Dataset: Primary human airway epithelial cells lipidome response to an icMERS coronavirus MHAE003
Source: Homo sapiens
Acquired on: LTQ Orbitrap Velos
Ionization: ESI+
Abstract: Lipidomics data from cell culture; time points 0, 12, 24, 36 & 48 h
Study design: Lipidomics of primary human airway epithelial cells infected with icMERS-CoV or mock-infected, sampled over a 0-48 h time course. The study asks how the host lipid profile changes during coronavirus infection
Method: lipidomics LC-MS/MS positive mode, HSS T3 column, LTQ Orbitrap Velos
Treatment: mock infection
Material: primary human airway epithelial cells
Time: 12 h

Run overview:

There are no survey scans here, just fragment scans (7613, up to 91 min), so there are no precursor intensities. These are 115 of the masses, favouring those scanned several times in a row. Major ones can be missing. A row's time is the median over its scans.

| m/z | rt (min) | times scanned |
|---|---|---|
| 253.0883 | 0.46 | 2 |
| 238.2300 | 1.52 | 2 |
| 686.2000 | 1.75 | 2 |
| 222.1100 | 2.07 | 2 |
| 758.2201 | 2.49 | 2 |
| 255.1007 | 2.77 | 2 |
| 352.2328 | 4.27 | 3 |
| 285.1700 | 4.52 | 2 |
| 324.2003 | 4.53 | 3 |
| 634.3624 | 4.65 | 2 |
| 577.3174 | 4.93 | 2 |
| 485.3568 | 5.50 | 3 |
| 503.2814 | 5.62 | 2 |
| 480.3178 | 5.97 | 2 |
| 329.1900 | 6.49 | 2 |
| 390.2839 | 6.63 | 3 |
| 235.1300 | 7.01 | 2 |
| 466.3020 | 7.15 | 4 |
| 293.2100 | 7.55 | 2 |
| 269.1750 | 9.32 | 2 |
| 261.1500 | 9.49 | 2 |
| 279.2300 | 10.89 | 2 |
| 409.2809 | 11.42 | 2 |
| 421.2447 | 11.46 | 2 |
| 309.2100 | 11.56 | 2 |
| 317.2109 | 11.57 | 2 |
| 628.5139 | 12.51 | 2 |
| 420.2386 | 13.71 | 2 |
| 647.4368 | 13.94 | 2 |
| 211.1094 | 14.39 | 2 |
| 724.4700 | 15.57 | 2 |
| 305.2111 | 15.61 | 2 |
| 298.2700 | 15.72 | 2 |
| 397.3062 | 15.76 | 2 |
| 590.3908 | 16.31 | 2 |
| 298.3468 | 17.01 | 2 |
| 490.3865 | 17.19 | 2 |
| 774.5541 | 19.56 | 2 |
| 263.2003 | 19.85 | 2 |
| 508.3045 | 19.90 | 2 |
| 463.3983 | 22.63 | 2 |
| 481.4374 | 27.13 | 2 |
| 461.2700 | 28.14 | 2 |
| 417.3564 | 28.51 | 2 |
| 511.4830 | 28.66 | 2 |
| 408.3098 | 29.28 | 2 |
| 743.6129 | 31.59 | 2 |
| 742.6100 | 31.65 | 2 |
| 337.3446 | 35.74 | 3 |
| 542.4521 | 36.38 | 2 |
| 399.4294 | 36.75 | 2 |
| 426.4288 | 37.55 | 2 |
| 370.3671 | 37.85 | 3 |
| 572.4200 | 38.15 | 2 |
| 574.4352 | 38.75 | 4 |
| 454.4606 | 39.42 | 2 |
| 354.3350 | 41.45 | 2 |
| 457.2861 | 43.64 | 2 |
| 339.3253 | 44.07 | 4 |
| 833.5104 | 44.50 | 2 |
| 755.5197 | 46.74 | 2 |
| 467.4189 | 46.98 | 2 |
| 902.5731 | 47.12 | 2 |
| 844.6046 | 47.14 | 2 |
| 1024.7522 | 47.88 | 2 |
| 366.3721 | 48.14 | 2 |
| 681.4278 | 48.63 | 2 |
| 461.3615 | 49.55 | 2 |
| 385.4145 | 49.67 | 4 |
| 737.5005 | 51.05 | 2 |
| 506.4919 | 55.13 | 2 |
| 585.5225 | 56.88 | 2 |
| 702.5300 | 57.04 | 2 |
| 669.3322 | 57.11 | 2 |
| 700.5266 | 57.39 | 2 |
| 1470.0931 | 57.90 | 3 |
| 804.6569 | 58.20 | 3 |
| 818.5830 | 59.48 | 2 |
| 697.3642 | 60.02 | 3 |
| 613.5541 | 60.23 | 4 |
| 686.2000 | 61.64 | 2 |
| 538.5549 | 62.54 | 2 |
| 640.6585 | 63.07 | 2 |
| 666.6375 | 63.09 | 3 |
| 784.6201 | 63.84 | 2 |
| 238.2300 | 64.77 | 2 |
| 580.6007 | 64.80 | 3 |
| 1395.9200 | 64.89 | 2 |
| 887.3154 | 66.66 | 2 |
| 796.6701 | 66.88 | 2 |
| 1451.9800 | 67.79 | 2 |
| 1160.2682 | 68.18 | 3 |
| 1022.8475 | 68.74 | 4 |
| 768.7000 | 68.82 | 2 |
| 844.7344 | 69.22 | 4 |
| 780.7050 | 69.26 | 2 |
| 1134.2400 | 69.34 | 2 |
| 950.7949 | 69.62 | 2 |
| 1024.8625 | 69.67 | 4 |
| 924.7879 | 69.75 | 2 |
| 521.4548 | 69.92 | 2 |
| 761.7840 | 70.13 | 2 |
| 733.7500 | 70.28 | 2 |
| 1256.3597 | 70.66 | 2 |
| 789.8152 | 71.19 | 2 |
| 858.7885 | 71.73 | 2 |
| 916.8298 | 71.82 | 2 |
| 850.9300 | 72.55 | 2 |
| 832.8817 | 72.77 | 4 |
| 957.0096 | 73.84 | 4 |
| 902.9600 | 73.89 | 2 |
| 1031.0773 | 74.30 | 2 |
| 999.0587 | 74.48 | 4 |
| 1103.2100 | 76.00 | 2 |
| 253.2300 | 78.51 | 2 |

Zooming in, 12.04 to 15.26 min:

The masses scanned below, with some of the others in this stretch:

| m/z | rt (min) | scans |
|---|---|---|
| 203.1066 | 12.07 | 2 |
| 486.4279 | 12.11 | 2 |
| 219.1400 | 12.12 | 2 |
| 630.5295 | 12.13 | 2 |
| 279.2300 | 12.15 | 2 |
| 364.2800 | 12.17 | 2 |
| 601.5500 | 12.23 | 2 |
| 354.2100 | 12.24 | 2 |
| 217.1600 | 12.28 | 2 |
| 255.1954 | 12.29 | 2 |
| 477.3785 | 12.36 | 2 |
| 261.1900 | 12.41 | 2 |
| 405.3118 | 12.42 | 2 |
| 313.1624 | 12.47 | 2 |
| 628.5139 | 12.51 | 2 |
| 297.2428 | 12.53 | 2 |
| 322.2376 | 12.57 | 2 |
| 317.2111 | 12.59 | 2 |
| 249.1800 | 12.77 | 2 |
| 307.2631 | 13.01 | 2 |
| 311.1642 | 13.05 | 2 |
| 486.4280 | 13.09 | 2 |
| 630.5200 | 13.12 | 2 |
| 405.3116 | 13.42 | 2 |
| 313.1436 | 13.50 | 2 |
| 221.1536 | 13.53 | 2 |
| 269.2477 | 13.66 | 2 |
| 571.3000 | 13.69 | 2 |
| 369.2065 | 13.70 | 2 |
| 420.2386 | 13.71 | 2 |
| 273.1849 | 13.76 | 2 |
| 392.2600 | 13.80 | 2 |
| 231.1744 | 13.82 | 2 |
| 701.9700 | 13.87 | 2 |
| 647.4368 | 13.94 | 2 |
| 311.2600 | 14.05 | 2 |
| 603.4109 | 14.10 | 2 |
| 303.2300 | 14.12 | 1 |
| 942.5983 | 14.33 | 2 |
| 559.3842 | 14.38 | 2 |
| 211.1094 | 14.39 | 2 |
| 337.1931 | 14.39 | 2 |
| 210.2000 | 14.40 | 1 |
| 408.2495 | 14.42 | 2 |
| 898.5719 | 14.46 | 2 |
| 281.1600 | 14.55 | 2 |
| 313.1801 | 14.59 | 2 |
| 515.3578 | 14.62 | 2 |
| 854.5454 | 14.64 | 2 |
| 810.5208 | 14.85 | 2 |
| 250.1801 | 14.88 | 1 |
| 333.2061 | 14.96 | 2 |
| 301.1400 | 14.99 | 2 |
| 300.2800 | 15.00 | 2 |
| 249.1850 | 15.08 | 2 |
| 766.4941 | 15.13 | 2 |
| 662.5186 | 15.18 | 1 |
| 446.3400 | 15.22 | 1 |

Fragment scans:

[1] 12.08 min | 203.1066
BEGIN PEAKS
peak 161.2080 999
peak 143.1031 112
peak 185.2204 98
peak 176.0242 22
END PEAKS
Composition C13H15O2+; not identified further. A better scan would help confirm this. Some main peaks are unassigned, so the spectrum may be mixed.

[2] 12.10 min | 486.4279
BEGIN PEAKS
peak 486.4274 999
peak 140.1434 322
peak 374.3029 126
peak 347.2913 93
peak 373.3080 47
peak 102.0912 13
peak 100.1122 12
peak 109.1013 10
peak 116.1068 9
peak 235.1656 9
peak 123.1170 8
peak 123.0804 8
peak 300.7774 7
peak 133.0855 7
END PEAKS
Tentative composition C28H52N7+.
Possible structures for C28H51N7 [M+H]+ (probability):
CCCCCCCCN(c1nc(N2CCCC2)nc(N2CCCC2)n1)C1CC(C)(C)NC(C)(C)C1: 0.18
none of these: 0.82
Peak assignments:
486.4274 precursor
374.3029 C20H36N7+
373.3080 C21H37N6+
347.2913 C19H35N6+
140.1434 C9H18N+

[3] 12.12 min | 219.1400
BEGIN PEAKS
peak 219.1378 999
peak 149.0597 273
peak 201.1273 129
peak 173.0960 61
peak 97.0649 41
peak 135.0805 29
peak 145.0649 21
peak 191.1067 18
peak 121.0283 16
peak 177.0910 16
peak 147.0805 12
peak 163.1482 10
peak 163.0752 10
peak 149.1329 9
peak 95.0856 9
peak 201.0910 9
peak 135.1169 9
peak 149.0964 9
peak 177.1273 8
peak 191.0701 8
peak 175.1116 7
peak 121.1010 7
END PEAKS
C14H19O2+; most likely C14H18O2 as [M+H]+. No structure assigned.
Peak assignments:
219.1378 precursor
201.1273 C14H17O+ (H2O lost)
191.1067 C12H15O2+ (C2H4 lost)
177.0910 C11H13O2+ (C3H6 lost)
173.0960 C12H13O+ (C2H6O lost)
149.0597 C9H9O2+ (C5H10 lost)
147.0805 C10H11O+ (C4H8O lost)
145.0649 C10H9O+ (C4H10O lost)
135.0805 C9H11O+ (C5H8O lost)
121.0283 C7H5O2+ (C7H14 lost)
97.0649 C6H9O+

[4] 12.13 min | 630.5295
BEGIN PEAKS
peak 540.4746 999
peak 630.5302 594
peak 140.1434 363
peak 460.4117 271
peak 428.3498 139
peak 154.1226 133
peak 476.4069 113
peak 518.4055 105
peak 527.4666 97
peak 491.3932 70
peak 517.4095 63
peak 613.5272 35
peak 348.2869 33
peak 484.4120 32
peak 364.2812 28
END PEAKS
Reads as inorganic or metal-containing ion. A better scan would help confirm this.

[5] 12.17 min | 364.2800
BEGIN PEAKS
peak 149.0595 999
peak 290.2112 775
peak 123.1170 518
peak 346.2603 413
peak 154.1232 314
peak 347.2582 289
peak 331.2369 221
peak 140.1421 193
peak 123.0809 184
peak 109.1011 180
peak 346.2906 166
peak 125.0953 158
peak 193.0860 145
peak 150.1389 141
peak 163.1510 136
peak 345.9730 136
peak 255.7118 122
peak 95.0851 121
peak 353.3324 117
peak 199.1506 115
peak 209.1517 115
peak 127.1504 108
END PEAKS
Fragments with one fitting formula: 140.1421 C9H18N+, 123.1170 C9H15+, 109.1011 C8H13+, 95.0851 C7H11+.

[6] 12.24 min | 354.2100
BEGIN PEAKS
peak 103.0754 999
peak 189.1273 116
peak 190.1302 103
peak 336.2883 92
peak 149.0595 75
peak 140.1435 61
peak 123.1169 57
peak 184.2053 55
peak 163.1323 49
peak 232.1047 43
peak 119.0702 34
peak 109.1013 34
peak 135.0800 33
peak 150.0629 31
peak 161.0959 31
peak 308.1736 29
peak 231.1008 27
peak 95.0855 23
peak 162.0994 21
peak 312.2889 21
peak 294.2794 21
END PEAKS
Fragments with one fitting formula: 140.1435 C9H18N+, 123.1169 C9H15+. Tentative formulas, best first: C15H32NO8+ 0.12.

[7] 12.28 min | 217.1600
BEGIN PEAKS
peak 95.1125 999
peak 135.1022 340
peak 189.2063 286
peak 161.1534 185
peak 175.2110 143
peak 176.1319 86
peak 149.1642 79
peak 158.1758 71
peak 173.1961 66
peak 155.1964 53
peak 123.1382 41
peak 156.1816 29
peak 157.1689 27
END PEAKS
Tentative composition C15H21O+. A better scan would help confirm this. Some main peaks are unassigned, so the spectrum may be mixed.

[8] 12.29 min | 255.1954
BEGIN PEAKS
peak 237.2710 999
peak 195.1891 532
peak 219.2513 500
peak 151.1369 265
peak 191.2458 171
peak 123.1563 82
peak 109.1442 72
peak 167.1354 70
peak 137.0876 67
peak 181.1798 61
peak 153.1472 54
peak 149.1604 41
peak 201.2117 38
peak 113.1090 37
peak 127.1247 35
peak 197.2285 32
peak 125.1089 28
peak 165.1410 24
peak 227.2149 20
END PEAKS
Composition C15H27O3+; not identified further. A better scan would help confirm this. Some main peaks are unassigned, so the spectrum may be mixed.

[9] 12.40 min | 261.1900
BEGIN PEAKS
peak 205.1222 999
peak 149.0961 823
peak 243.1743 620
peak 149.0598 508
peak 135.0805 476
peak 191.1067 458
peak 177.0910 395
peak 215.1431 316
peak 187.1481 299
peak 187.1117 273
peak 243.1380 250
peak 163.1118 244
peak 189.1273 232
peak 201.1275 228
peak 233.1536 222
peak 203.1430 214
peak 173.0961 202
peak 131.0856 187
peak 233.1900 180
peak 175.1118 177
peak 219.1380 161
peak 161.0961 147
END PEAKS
Unknown.

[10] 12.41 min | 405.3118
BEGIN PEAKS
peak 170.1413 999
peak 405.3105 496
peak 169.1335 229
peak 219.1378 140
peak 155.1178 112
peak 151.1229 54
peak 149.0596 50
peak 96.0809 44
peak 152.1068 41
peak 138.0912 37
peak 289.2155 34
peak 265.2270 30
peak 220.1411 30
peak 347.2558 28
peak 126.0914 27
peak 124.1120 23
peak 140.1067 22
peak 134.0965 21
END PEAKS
Tentative formulas, best first: C24H41N2O3+ 0.78. If right, neutral C24H40N2O3, [M+H]+. Under C24H41N2O3+: assigned product ions: 219.1378 C14H19O2+, 169.1335 C9H17N2O+, 155.1178 C8H15N2O+, 152.1068 C9H14NO+, 151.1229 C9H15N2+, 149.0596 C9H9O2+, 96.0809 C6H10N+.

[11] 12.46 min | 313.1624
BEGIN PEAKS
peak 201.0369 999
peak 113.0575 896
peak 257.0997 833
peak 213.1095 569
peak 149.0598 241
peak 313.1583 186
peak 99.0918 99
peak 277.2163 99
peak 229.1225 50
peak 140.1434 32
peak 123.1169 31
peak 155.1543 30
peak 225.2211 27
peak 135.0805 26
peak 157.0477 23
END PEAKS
C14H26NaO6+; most likely C14H26O6 as [M+Na]+. No structure assigned.
Possible structures for C14H26O6 [M+Na]+ (probability):
CC(C)(C)OC(=O)OCCCCOC(=O)OC(C)(C)C (in silico): 0.14
none of these: 0.86
Peak assignments:
257.0997 C10H18NaO6+ (C4H8 lost)
213.1095 C9H18NaO4+
201.0369 C6H10NaO6+
149.0598 C9H9O2+
113.0575 C4H10NaO2+

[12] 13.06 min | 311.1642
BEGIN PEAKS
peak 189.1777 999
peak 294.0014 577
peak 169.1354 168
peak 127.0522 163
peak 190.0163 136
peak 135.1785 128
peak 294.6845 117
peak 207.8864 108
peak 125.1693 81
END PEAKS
Composition C20H23O3+; not identified further. A better scan would help confirm this.

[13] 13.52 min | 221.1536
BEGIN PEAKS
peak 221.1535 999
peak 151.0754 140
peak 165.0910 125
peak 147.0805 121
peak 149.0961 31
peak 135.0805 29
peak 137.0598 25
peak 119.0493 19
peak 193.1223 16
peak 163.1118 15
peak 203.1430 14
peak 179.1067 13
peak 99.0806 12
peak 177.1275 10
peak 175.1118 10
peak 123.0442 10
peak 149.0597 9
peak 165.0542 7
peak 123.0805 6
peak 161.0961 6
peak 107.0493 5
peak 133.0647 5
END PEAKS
C14H21O2+; most likely C14H20O2 as [M+H]+. No structure assigned.
Peak assignments:
221.1535 precursor
203.1430 C14H19O+ (H2O lost)
193.1223 C12H17O2+ (C2H4 lost)
179.1067 C11H15O2+ (C3H6 lost)
177.1275 C12H17O+ (C2H4O lost)
175.1118 C12H15O+ (C2H6O lost)
165.0910 C10H13O2+ (C4H8 lost)
163.1118 C11H15O+ (C3H6O lost)
161.0961 C11H13O+ (C3H8O lost)
151.0754 C9H11O2+ (C5H10 lost)
149.0961 C10H13O+ (C4H8O lost)
149.0597 C9H9O2+ (C5H12 lost)
147.0805 C10H11O+ (C4H10O lost)
137.0598 C8H9O2+ (C6H12 lost)
135.0805 C9H11O+ (C5H10O lost)
123.0805 C8H11O+ (C6H10O lost)
123.0442 C7H7O2+ (C7H14 lost)
119.0493 C8H7O+
99.0806 C6H11O+

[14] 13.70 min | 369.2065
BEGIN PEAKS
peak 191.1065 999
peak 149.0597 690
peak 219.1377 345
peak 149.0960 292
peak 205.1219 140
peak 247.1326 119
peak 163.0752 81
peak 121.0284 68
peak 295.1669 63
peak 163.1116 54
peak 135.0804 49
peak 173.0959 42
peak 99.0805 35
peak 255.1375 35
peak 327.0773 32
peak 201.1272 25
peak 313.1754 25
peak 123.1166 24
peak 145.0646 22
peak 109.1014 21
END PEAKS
C23H29O4+; most likely C23H28O4 as [M+H]+. No structure assigned. Likely class: Organooxygen compounds.
Peak assignments:
295.1669 C20H23O2+ (C3H6O2 lost)
247.1326 C15H19O3+
219.1377 C14H19O2+
205.1219 C13H17O2+
191.1065 C12H15O2+
173.0959 C12H13O+
163.1116 C11H15O+
163.0752 C10H11O2+
149.0960 C10H13O+
149.0597 C9H9O2+
135.0804 C9H11O+
121.0284 C7H5O2+

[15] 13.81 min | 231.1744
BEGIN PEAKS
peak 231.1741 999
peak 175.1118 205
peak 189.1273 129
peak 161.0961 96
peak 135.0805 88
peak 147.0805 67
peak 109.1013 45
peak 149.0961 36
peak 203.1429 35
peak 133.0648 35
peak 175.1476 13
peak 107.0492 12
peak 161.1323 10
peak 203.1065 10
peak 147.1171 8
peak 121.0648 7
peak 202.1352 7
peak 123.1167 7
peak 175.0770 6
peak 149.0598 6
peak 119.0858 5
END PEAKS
Composition C16H23O+; not identified further.
Peak assignments:
231.1741 precursor
203.1429 C14H19O+ (C2H4 lost)
189.1273 C13H17O+ (C3H6 lost)
175.1476 C13H19+ (C3H4O lost)
175.1118 C12H15O+ (C4H8 lost)
161.1323 C12H17+ (C4H6O lost)
161.0961 C11H13O+ (C5H10 lost)
149.0961 C10H13O+ (C6H10 lost)
147.0805 C10H11O+ (C6H12 lost)
135.0805 C9H11O+ (C7H12 lost)
133.0648 C9H9O+ (C7H14 lost)
109.1013 C8H13+
107.0492 C7H7O+

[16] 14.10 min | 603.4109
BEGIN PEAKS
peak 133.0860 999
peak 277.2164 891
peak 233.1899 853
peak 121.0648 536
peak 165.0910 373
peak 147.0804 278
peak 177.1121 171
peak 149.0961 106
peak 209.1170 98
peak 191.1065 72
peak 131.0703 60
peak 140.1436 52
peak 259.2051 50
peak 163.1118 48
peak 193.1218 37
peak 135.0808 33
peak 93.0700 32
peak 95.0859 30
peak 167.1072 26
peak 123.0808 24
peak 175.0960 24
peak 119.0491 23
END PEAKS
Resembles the [M+H]+ spectrum of Nonoxynol-9 (CCCCCCCCCc1ccc(OCCOCCOCCOCCOCCOCCOCCOCCOCCO)cc1, m/z 617.4259); the precursor differs by -CH2. 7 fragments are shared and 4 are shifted. Ion C32H59O10+, neutral C32H58O10. Most simply one CH2 fewer (demethylated form or lower homolog), position undetermined. Treat the relationship as a lead only.
Peak assignments:
277.2164 C18H29O2+
233.1899 C16H25O+
209.1170 C12H17O3+
177.1121 C8H17O4+
165.0910 C10H13O2+
147.0804 C10H11O+
133.0860 C6H13O3+
121.0648 C8H9O+

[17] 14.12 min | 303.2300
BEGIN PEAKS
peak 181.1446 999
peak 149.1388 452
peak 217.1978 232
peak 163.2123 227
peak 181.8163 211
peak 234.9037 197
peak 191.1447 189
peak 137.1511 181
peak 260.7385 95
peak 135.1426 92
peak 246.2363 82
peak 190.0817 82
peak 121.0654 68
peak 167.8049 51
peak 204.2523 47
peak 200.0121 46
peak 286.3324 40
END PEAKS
No confident match or formula.

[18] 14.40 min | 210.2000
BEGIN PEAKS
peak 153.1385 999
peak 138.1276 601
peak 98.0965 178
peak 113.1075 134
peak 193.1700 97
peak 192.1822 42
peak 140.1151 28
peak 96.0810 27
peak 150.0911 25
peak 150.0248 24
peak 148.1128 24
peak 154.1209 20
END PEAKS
Unknown.

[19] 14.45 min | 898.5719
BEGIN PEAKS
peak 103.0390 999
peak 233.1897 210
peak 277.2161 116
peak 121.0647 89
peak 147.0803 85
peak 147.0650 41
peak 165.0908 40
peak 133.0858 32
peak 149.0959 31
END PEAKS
C44H84NO17+; most likely C44H80O17 as [M+NH4]+. No structure assigned.
Possible structures for C44H80O17 [M+NH4]+ (probability):
CCCCCCCCc1ccc(OCCOCCOCCOCCOCCOCCOCCOCCOCCOCCOCCOCCOCCOCCOCC(=O)O)cc1: 0.26
CC(C)(C)CC(C)(C)c1ccc(OCCOCCOCCOCCOCCOCCOCCOCCOCCOCCOCCOCCOCCOCCOCC(=O)O)cc1 (in silico): 0.09
none of these: 0.65
Peak assignments:
277.2161 C18H29O2+
233.1897 C16H25O+
147.0803 C10H11O+
147.0650 C6H11O4+
121.0647 C8H9O+
103.0390 C4H7O3+

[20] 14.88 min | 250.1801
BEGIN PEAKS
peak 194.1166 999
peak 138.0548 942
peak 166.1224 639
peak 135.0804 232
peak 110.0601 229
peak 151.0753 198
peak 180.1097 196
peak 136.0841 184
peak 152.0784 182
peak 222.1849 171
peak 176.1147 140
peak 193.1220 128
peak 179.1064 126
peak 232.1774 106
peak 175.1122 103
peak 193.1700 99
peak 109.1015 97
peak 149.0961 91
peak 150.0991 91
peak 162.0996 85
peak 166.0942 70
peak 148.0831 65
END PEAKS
C15H24NO2+; most likely C15H23NO2 as [M+H]+. No structure assigned.
Peak assignments:
222.1849 C14H24NO+ (CO lost)
194.1166 C11H16NO2+ (C4H8 lost)
193.1220 C12H17O2+ (C3H7N lost)
179.1064 C11H15O2+ (C4H9N lost)
175.1122 C12H15O+ (C3H9NO lost)
166.1224 C10H16NO+ (C5H8O lost)
151.0753 C9H11O2+ (C6H13N lost)
149.0961 C10H13O+
138.0548 C7H8NO2+
135.0804 C9H11O+
110.0601 C6H8NO+
109.1015 C8H13+

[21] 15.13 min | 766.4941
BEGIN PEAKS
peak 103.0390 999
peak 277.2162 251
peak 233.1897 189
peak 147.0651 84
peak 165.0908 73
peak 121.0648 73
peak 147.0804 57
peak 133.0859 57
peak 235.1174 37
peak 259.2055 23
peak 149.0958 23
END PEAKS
C38H72NO14+; most likely C38H68O14 as [M+NH4]+. No structure assigned.
Possible structures for C38H68O14 [M+NH4]+ (probability):
CCCCCCCCc1ccc(OCCOCCOCCOCCOCCOCCOCCOCCOCCOCCOCCOCC(=O)O)cc1: 0.20
CC(C)(C)CC(C)(C)c1ccc(OCCOCCOCCOCCOCCOCCOCCOCCOCCOCCOCCOCC(=O)O)cc1 (in silico): 0.13
none of these: 0.67
Peak assignments:
277.2162 C18H29O2+
233.1897 C16H25O+
165.0908 C10H13O2+
147.0804 C10H11O+
147.0651 C6H11O4+
133.0859 C6H13O3+
121.0648 C8H9O+
103.0390 C4H7O3+

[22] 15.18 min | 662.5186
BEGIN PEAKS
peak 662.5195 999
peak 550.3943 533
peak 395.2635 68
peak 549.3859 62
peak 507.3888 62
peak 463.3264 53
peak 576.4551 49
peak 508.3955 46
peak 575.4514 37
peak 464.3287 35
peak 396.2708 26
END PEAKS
Tentative formulas, best first: C36H72NO9+ 0.24.

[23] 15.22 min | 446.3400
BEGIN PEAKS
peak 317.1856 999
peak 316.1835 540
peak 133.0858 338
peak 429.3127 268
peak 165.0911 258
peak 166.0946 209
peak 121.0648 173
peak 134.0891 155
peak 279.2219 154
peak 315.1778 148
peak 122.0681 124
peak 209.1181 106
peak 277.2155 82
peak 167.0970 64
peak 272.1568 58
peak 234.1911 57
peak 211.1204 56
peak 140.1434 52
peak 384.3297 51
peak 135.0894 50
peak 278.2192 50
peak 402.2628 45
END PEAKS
Mass differences fit NH3 to 429.3127. Fragments with one fitting formula: 140.1434 C9H18N+.

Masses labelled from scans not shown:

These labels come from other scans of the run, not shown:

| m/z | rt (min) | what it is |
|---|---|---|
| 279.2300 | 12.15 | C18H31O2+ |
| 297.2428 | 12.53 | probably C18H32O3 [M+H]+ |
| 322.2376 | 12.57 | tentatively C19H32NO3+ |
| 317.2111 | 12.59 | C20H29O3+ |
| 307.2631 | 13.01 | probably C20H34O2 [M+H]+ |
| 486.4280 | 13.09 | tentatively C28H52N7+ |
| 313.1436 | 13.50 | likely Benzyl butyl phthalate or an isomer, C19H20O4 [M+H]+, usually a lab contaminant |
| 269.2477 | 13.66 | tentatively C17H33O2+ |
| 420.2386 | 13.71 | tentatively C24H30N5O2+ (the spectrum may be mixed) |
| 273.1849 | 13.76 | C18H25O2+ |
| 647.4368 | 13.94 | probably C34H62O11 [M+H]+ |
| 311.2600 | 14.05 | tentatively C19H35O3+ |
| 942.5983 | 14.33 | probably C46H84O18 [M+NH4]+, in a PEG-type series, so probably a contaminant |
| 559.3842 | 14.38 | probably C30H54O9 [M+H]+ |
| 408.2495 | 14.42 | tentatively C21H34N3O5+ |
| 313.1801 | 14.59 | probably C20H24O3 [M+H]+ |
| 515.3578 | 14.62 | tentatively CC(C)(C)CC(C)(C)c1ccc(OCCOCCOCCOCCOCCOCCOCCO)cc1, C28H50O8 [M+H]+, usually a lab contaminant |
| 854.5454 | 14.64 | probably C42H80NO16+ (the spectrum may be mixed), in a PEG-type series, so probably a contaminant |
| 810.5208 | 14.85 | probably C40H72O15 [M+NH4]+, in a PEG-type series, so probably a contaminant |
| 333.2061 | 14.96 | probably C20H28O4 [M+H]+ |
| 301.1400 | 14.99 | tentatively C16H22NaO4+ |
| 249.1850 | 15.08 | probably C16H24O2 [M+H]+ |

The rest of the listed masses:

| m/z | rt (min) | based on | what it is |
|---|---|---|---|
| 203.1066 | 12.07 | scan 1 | probably C13H15O2+ (the spectrum may be mixed) |
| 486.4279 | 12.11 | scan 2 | tentatively C28H52N7+ |
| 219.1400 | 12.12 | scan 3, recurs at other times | probably C14H18O2 [M+H]+ (perhaps background, or a peak's tail) |
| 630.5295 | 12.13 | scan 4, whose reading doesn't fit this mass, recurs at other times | not assigned (perhaps background, or a peak's tail) |
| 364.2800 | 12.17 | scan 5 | not assigned |
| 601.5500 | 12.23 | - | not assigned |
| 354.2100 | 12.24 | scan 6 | not assigned |
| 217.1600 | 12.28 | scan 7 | tentatively C15H21O+ (the spectrum may be mixed) |
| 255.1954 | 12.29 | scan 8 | probably C15H27O3+ (the spectrum may be mixed) |
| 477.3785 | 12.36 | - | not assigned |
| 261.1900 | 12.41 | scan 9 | not assigned |
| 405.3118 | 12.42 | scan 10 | not assigned |
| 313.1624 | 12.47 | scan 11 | probably C14H26O6 [M+Na]+ |
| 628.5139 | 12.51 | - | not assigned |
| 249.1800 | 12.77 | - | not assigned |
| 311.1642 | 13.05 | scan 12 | probably C20H23O3+ |
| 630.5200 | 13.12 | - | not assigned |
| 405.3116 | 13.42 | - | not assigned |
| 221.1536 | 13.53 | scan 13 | probably C14H20O2 [M+H]+ |
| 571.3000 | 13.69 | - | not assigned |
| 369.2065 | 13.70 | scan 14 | probably C23H28O4 [M+H]+ |
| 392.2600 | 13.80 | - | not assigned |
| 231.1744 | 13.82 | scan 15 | C16H23O+ |
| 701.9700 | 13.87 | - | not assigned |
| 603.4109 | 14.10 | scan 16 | probably C32H58O10 [M+H]+ |
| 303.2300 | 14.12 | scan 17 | not assigned |
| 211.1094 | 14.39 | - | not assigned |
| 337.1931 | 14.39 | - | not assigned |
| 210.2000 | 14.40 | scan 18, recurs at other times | not assigned (perhaps background, or a peak's tail) |
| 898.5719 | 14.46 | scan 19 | probably C44H80O17 [M+NH4]+, in a PEG-type series, so probably a contaminant |
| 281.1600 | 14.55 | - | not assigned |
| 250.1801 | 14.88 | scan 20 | probably C15H23NO2 [M+H]+ |
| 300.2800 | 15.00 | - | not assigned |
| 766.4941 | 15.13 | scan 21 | probably C38H68O14 [M+NH4]+, in a PEG-type series, so probably a contaminant |
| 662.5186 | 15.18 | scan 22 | not assigned |
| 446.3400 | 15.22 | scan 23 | not assigned |